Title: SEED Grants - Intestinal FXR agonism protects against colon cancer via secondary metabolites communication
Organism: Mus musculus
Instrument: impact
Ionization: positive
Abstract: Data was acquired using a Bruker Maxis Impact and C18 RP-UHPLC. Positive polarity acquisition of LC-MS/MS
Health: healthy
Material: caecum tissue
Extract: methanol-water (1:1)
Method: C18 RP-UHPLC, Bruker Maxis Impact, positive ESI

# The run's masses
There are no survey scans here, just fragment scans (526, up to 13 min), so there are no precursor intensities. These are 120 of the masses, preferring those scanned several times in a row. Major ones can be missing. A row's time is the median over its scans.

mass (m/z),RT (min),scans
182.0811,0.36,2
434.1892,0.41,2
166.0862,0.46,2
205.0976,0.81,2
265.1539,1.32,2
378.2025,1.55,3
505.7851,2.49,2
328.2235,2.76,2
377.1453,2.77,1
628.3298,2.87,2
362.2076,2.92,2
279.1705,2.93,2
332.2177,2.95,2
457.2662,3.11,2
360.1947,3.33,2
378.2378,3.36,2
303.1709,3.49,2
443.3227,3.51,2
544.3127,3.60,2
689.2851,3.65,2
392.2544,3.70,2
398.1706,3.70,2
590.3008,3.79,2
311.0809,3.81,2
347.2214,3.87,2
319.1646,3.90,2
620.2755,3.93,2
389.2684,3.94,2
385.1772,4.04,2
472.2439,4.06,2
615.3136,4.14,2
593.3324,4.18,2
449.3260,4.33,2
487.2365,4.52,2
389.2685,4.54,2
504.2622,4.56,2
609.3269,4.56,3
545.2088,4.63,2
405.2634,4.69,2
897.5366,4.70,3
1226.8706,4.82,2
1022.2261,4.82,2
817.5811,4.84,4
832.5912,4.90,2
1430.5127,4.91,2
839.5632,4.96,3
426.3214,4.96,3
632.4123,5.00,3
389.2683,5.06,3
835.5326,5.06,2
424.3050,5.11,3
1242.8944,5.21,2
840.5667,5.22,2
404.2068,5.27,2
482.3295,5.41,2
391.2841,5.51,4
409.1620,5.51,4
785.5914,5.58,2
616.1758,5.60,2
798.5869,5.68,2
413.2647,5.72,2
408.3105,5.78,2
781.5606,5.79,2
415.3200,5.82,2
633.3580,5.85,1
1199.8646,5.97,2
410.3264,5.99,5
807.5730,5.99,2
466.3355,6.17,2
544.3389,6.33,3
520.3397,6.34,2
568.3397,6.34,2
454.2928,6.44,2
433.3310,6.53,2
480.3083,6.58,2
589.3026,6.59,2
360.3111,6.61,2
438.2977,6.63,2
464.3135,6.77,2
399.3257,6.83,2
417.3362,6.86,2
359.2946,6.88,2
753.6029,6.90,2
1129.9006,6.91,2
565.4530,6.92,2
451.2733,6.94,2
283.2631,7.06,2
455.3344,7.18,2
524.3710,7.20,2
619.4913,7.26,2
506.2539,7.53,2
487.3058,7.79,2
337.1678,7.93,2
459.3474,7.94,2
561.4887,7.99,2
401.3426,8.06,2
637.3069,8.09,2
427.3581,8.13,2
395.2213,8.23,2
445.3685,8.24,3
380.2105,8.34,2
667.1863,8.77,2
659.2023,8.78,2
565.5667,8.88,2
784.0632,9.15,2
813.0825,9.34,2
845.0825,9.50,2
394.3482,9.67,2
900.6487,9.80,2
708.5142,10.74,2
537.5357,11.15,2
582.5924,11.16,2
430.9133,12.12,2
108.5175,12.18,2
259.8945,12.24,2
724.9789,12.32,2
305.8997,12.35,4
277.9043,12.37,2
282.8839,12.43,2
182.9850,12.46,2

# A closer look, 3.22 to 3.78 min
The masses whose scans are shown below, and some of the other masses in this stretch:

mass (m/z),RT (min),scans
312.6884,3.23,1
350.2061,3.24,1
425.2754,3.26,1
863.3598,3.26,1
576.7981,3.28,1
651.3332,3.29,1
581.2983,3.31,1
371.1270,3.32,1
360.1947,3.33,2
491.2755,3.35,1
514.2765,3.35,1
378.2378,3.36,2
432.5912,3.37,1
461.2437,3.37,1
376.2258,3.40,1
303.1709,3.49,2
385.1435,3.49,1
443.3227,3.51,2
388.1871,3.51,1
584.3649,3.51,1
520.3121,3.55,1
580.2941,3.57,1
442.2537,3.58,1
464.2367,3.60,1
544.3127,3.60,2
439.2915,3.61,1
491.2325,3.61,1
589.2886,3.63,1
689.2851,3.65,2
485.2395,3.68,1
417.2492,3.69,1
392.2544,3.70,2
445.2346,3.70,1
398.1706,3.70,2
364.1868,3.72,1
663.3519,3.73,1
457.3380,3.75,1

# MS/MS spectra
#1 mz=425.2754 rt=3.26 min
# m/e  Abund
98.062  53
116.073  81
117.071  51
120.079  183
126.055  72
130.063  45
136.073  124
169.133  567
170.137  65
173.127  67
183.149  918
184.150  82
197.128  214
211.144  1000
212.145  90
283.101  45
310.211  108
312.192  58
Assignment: C21H37N4O5+; most likely C21H36N4O5 as [M+H]+. No structure assigned.
Peak assignments:
- 126.055 C6H8NO2+
- 169.133 C9H17N2O+
- 173.127 C8H17N2O2+
- 183.149 C10H19N2O+
- 197.128 C10H17N2O2+
- 211.144 C11H19N2O2+
- 312.192 C15H26N3O4+
Possible structures for C21H36N4O5 [M+H]+ (probability):
- CC(C)CC(N)C(=O)N1CCCC1C(=O)NC(C(=O)N1CCCC1C(=O)O)C(C)C (in silico), p=0.14
- CCC(C)C(N)C(=O)N1CCCC1C(=O)NC(C(=O)N1CCCC1C(=O)O)C(C)C (in silico), p=0.04
- not listed, p=0.82

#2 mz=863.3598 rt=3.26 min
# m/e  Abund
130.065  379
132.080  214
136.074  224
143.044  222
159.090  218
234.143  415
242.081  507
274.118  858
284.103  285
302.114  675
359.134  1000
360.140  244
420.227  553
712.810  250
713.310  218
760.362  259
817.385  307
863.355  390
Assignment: Fragments with one fitting formula: 132.080 C9H10N+, 130.065 C9H8N+. Often a marker: 130.065 (indole methylene); isomers are possible. No formula scored well. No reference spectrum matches.

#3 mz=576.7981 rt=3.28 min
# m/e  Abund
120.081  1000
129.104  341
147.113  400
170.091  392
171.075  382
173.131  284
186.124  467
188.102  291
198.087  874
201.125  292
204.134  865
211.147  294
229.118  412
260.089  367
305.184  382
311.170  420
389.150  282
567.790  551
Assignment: Fragments with one fitting formula: 147.113 C6H15N2O2+, 120.081 C8H10N+. Often a marker: 120.081 (phenylalanine immonium); isomers are possible. No formula scored well. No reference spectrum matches.

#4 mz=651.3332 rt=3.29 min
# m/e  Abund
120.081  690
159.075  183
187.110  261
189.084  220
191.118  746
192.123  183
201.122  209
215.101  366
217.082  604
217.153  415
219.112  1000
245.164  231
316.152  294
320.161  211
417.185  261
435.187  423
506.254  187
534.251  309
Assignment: Fragments with one fitting formula: 120.081 C8H10N+. Often a marker: 120.081 (phenylalanine immonium); isomers are possible. No formula scored well. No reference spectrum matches.

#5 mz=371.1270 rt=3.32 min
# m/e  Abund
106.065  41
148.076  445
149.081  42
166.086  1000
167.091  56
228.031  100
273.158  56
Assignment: Tentative composition C16H23N2O6S+. Another ion of the same compound would help confirm this.
Peak assignments:
- 106.065 C7H8N+
- 148.076 C9H10NO+
- 166.086 C9H12NO2+

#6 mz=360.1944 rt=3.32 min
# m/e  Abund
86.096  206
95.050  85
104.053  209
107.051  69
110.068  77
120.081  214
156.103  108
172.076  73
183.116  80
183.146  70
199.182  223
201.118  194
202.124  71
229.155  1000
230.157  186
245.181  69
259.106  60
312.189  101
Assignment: Fragments with one fitting formula: 86.096 C5H12N+. Often a marker: 86.096 (leucine or isoleucine immonium); isomers are possible. No formula scored well. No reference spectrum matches.

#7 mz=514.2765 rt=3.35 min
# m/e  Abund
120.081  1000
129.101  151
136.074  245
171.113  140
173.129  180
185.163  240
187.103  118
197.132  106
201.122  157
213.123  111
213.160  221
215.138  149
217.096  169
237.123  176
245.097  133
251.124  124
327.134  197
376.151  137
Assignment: Fragments with one fitting formula: 120.081 C8H10N+. Often a marker: 120.081 (phenylalanine immonium); isomers are possible. No formula scored well. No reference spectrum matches.

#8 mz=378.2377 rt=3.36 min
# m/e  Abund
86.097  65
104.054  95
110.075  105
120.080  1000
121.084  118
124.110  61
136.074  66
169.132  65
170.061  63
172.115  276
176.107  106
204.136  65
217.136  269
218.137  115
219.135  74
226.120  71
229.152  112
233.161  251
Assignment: C20H32N3O4+; most likely C20H31N3O4 as [M+H]+. No structure assigned. A better scan would help confirm this.
Peak assignments:
- 86.097 C5H12N+
- 120.080 C8H10N+
- 170.061 C11H8NO+
- 176.107 C11H14NO+
Possible structures for C20H31N3O4 [M+H]+ (probability):
- Phe-Val-Ile, CCC(C)C(NC(=O)C(NC(=O)C(N)Cc1ccccc1)C(C)C)C(=O)O, p=0.19
- Phe-Ile-Val, CCC(C)C(NC(=O)C(N)Cc1ccccc1)C(=O)NC(C(=O)O)C(C)C, p=0.05
- Phe-Val-Leu, CC(C)CC(NC(=O)C(NC(=O)C(N)Cc1ccccc1)C(C)C)C(=O)O, p=0.04
- Val-Phe-Ile, CCC(C)C(NC(=O)C(Cc1ccccc1)NC(=O)C(N)C(C)C)C(=O)O, p=0.04
- not listed, p=0.68

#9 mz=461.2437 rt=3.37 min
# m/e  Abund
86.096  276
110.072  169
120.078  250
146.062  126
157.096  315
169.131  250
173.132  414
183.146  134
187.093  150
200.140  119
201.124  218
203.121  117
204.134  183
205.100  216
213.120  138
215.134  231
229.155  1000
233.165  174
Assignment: C20H37N4O6S+; most likely C20H36N4O6S as [M+H]+. No structure assigned. Likely class: Carboxylic acids and derivatives. A better scan would help confirm this.
Peak assignments:
- 86.096 C5H12N+
- 173.132 C13H17+
- 201.124 C9H17N2O3+
- 203.121 C9H19N2OS+
- 204.134 C8H18N3O3+
- 229.155 C11H21N2O3+
- 233.165 C14H21N2O+
Possible structures for C20H36N4O6S [M+H]+ (probability):
- CCC(C)C(NC(=O)C1CCCN1C(=O)C(CCSC)NC(=O)C(N)C(C)O)C(=O)O (in silico), p=0.10
- CSCCC(NC(=O)C(N)C(C)O)C(=O)N1CCCC1C(=O)NC(CC(C)C)C(=O)O (in silico), p=0.05
- not listed, p=0.85

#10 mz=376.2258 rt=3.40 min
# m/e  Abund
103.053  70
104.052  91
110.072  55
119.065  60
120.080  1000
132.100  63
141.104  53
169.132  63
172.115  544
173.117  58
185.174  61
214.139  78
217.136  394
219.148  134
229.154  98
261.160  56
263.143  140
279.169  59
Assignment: C17H34N3O4S+; most likely C17H33N3O4S as [M+H]+. No structure assigned. A better scan would help confirm this.
Peak assignments:
- 103.053 C8H7+
- 104.052 C4H10NS+
- 120.080 C8H10N+
- 172.115 C9H18NS+
- 217.136 C10H21N2OS+
- 229.154 C11H21N2O3+
- 261.160 C15H21N2O2+
- 263.143 C11H23N2O3S+
Possible structures for C17H33N3O4S [M+H]+ (probability):
- Met-Leu-Leu, CSCCC(N)C(=O)NC(CC(C)C)C(=O)NC(CC(C)C)C(=O)O, p=0.11
- Met-Ile-Ile, CCC(C)C(NC(=O)C(NC(=O)C(N)CCSC)C(C)CC)C(=O)O, p=0.09
- Met-Ile-Leu, CCC(C)C(NC(=O)C(N)CCSC)C(=O)NC(CC(C)C)C(=O)O, p=0.07
- Leu-Met-Leu, CSCCC(NC(=O)C(N)CC(C)C)C(=O)NC(CC(C)C)C(=O)O, p=0.04
- Met-Leu-Ile, CCC(C)C(NC(=O)C(CC(C)C)NC(=O)C(N)CCSC)C(=O)O, p=0.03
- not listed, p=0.66

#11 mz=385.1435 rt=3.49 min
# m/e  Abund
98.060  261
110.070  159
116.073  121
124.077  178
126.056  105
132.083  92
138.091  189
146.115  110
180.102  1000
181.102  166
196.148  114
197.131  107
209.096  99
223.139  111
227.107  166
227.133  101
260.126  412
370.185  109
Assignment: Fragments with one fitting formula: 138.091 C8H12NO+, 98.060 C5H8NO+. No formula scored well. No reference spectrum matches.

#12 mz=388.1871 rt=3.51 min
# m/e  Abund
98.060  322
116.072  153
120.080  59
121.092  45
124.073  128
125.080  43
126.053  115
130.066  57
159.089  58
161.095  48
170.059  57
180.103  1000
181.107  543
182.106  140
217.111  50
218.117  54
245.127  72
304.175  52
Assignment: Fragments with one fitting formula: 120.080 C8H10N+, 98.060 C5H8NO+. No formula scored well. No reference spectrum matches.

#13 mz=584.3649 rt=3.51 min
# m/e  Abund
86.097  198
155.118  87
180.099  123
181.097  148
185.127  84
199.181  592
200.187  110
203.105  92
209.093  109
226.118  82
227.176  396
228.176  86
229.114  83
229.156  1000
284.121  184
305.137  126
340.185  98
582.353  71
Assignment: Tentative composition C28H50N5O8+.
Peak assignments:
- 86.097 C5H12N+
- 155.118 C8H15N2O+
- 181.097 C9H13N2O2+
- 226.118 C10H16N3O3+
- 227.176 C12H23N2O2+
- 229.114 C5H17N4O6+
- 229.156 C14H19N3+•
- 305.137 C15H19N3O4+•
- 340.185 C16H26N3O5+
Possible structures for C28H49N5O8 [M+H]+ (probability):
- CCC(C)C(NC(=O)C1CCCN1C(=O)C(NC(=O)C(CC(C)C)NC(=O)C(N)CCC(=O)O)C(C)CC)C(=O)O (in silico), p=0.06
- CCC(CC)NC(=O)NC(C(=O)N1CCCCC1C(=O)NC(CC(=O)O)C(=O)NC(CC(C)C)C(=O)O)C(C)(C)C, p=0.04
- CCC(C)C(NC(=O)C1CCCN1C(=O)C(CC(C)C)NC(=O)C(CC(C)C)NC(=O)CCC(N)C(=O)O)C(=O)O (in silico), p=0.03
- CCC(C)C(NC(=O)C(CCC(=O)O)NC(=O)C(CC(C)C)NC(=O)C(N)CC(C)C)C(=O)N1CCCC1C(=O)O (in silico), p=0.03
- not listed, p=0.84

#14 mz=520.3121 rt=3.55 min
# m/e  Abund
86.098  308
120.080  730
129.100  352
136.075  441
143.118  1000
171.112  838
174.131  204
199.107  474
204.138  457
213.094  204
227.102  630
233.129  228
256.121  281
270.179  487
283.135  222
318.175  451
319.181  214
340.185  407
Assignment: Tentative composition C26H42N5O6+. The call may need more than this one scan.
Peak assignments:
- 136.075 C8H10NO+
- 143.118 C7H15N2O+
- 171.112 C8H15N2O2+
- 199.107 C9H15N2O3+
- 204.138 C13H18NO+
- 227.102 C10H15N2O4+
- 283.135 C21H17N+•
Possible structures for C26H41N5O6 [M+H]+ (probability):
- CCC(C)C(NC(=O)C1CCCN1C(=O)C(Cc1ccc(O)cc1)NC(=O)C(N)CCCCN)C(=O)O (in silico), p=0.06
- CC(C)CC(NC(=O)C1CCCN1C(=O)C(Cc1ccc(O)cc1)NC(=O)C(N)CCCCN)C(=O)O (in silico), p=0.05
- not listed, p=0.89

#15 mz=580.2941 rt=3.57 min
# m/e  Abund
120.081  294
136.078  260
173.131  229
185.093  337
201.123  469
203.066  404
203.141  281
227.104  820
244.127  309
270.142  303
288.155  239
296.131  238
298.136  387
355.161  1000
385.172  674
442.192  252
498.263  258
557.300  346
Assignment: Fragments with one fitting formula: 120.081 C8H10N+. Often a marker: 120.081 (phenylalanine immonium); isomers are possible. No formula scored well. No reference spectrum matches.

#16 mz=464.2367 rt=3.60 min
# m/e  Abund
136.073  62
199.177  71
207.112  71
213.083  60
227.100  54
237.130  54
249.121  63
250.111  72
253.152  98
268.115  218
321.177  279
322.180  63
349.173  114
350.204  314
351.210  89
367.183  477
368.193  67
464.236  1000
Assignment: Tentative composition C21H35N3NaO7+.
Peak assignments:
- 136.073 C6H11NNaO+
- 227.100 C8H16N2NaO4+
- 249.121 C11H18N2NaO3+
- 253.152 C11H22N2NaO3+
- 268.115 C11H19NNaO5+
- 321.177 C15H26N2NaO4+
- 349.173 C16H26N2NaO5+
- 350.204 C16H29N3NaO4+
- 367.183 C16H28N2NaO6+
- 464.236 C21H35N3NaO7+ (precursor)

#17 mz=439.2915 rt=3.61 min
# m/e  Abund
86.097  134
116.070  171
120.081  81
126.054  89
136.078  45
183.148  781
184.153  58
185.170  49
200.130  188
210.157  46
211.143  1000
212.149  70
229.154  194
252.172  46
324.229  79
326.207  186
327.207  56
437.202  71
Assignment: C22H39N4O5+; most likely C22H38N4O5 as [M+H]+. No structure assigned. Likely class: Polypeptides.
Peak assignments:
- 86.097 C5H12N+
- 116.070 C5H10NO2+
- 120.081 C8H10N+
- 126.054 C6H8NO2+
- 183.148 C10H19N2O+
- 200.130 C13H16N2+•
- 211.143 C11H19N2O2+
- 229.154 C11H21N2O3+
- 326.207 C16H28N3O4+
- 327.207 C20H27N2O2+
Possible structures for C22H38N4O5 [M+H]+ (probability):
- CC(C)CC(N)C(=O)N1CCCC1C(=O)NC(CC(C)C)C(=O)N1CCCC1C(=O)O (in silico), p=0.07
- CCC(C)C(N)C(=O)N1CCCC1C(=O)NC(CC(C)C)C(=O)N1CCCC1C(=O)O (in silico), p=0.04
- CCC(C)C(NC(=O)C1CCCN1C(=O)C(N)CC(C)C)C(=O)N1CCCC1C(=O)O (in silico), p=0.03
- not listed, p=0.86

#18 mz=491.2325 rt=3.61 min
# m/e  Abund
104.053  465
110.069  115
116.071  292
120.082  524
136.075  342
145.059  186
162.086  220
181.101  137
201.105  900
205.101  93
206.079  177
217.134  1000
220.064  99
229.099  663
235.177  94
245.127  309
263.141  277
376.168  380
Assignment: C24H35N4O5S+; most likely C24H34N4O5S as [M+H]+. No structure assigned. Likely class: Polypeptides.
Peak assignments:
- 104.053 C4H10NS+
- 116.071 C5H10NO2+
- 120.082 C8H10N+
- 136.075 C8H10NO+
- 162.086 C5H12N3O3+
- 201.105 C9H17N2OS+
- 206.079 C9H10N4O2+•
- 217.134 C13H17N2O+
- 220.064 C8H14NO4S+
- 229.099 C10H17N2O2S+
- 235.177 C9H23N4O3+
- 245.127 C14H17N2O2+
- 376.168 C19H26N3O3S+
Possible structures for C24H34N4O5S [M+H]+ (probability):
- CSCCC(N)C(=O)N1CCCC1C(=O)NC(Cc1ccccc1)C(=O)N1CCCC1C(=O)O (in silico), p=0.22
- not listed, p=0.78

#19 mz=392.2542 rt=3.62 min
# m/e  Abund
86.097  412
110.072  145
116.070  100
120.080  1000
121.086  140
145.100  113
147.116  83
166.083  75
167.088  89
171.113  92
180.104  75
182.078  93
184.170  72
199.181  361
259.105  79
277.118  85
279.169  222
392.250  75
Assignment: C21H34N3O4+; most likely C21H33N3O4 as [M+H]+. No structure assigned.
Peak assignments:
- 86.097 C5H12N+
- 110.072 C5H8N3+
- 116.070 C5H10NO2+
- 120.080 C8H10N+
- 171.113 C8H15N2O2+
- 199.181 C11H23N2O+
- 277.118 C14H17N2O4+
- 392.250 C21H34N3O4+ (precursor)
Possible structures for C21H33N3O4 [M+H]+ (probability):
- Leu-Leu-Phe, CC(C)CC(N)C(=O)NC(CC(C)C)C(=O)NC(Cc1ccccc1)C(=O)O, p=0.16
- Ile-Leu-Phe, CCC(C)C(N)C(=O)NC(CC(C)C)C(=O)NC(Cc1ccccc1)C(=O)O, p=0.10
- Leu-Phe-Leu, CC(C)CC(N)C(=O)NC(Cc1ccccc1)C(=O)NC(CC(C)C)C(=O)O, p=0.09
- Ile-Phe-Leu, CCC(C)C(N)C(=O)NC(Cc1ccccc1)C(=O)NC(CC(C)C)C(=O)O, p=0.06
- Ile-Phe-Ile, CCC(C)C(N)C(=O)NC(Cc1ccccc1)C(=O)NC(C(=O)O)C(C)CC, p=0.04
- not listed, p=0.55

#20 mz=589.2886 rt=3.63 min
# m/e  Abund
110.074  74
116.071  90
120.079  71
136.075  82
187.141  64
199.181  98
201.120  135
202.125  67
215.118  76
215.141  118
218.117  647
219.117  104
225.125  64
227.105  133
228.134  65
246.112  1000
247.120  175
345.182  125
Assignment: Fragments with one fitting formula: 136.075 C8H10NO+. No formula scored well. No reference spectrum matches.

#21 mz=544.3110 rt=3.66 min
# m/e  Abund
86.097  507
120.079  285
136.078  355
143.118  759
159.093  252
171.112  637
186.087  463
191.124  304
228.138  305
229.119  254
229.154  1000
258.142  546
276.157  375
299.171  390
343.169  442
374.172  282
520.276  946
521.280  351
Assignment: Fragments with one fitting formula: 171.112 C8H15N2O2+, 143.118 C7H15N2O+. No formula scored well. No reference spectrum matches.

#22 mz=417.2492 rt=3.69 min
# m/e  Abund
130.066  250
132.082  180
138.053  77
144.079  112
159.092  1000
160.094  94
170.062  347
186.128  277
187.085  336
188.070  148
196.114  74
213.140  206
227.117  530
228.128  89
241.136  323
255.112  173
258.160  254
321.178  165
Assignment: Tentatively CC(C)CC(NC(=O)C(NC(=O)C(N)Cc1c[nH]c2ccccc12)C(C)C)C(=O)O or a related isomer (C22H32N4O4, [M+H]+). A better scan would help confirm this.
Peak assignments:
- 159.092 C10H11N2+
- 186.128 C13H16N+
- 187.085 C11H11N2O+
- 188.070 C11H10NO2+
- 227.117 C14H15N2O+
- 255.112 C15H15N2O2+
- 258.160 C15H20N3O+
Possible structures for C22H32N4O4 [M+H]+ (probability):
- CC(C)CC(NC(=O)C(NC(=O)C(N)Cc1c[nH]c2ccccc12)C(C)C)C(=O)O, p=0.19
- CCC(C)C(NC(=O)C(NC(=O)C(N)Cc1c[nH]c2ccccc12)C(C)C)C(=O)O, p=0.05
- not listed, p=0.76

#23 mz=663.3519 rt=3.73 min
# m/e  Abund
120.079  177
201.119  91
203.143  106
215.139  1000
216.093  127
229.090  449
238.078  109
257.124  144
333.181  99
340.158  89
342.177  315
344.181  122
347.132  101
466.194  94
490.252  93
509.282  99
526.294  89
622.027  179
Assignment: No formula scored well. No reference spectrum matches.

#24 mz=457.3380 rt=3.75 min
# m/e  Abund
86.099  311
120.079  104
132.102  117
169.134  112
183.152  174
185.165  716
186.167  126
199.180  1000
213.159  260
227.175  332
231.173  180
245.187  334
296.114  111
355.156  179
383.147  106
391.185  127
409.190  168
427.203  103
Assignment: Tentative composition C23H45N4O5+.
Peak assignments:
- 132.102 C6H14NO2+
- 185.165 C10H21N2O+
- 199.180 C11H23N2O+
- 213.159 C11H21N2O2+
- 227.175 C12H23N2O2+
- 231.173 C14H21N3+•
Possible structures for C23H44N4O5 [M+H]+ (probability):
- CC(C)CC(N)C(=O)NC(CC(C)C)C(=O)NC(CC(C)C)C(=O)NC(C(=O)O)C(C)C, p=0.06
- CCCC(N)C(=O)NC(C(=O)NC(C(=O)NC(CC(C)C)C(=O)O)C(C)CC)C(C)CC (in silico), p=0.04
- not listed, p=0.90

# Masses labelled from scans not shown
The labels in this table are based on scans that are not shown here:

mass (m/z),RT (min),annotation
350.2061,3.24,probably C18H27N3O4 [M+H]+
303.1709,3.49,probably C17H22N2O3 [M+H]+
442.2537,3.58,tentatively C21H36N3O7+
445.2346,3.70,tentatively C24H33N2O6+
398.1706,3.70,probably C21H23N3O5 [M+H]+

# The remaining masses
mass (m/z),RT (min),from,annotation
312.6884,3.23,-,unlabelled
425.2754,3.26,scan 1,probably C21H36N4O5 [M+H]+
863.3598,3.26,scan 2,unlabelled
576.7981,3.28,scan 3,unlabelled
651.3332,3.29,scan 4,unlabelled
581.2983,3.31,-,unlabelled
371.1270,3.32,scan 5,tentatively C16H23N2O6S+
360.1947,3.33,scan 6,unlabelled
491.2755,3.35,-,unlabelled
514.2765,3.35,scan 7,unlabelled
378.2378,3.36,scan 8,probably C20H31N3O4 [M+H]+
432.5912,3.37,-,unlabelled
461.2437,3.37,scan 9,probably C20H36N4O6S [M+H]+
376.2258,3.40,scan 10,probably C17H33N3O4S [M+H]+
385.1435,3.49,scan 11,unlabelled
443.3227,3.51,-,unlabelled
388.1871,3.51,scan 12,unlabelled
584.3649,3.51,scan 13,tentatively C28H50N5O8+
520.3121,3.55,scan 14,tentatively C26H42N5O6+
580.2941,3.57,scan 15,unlabelled
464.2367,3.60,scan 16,tentatively C21H35N3NaO7+
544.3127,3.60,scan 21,unlabelled
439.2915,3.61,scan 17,probably C22H38N4O5 [M+H]+
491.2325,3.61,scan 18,probably C24H34N4O5S [M+H]+
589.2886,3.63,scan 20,unlabelled
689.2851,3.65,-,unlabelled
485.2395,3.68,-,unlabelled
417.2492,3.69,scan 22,"tentatively CC(C)CC(NC(=O)C(NC(=O)C(N)Cc1c[nH]c2ccccc12)C(C)C)C(=O)O or an isomer, C22H32N4O4 [M+H]+"
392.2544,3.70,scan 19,probably C21H33N3O4 [M+H]+
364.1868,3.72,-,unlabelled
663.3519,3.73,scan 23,unlabelled
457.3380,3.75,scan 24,tentatively C23H45N4O5+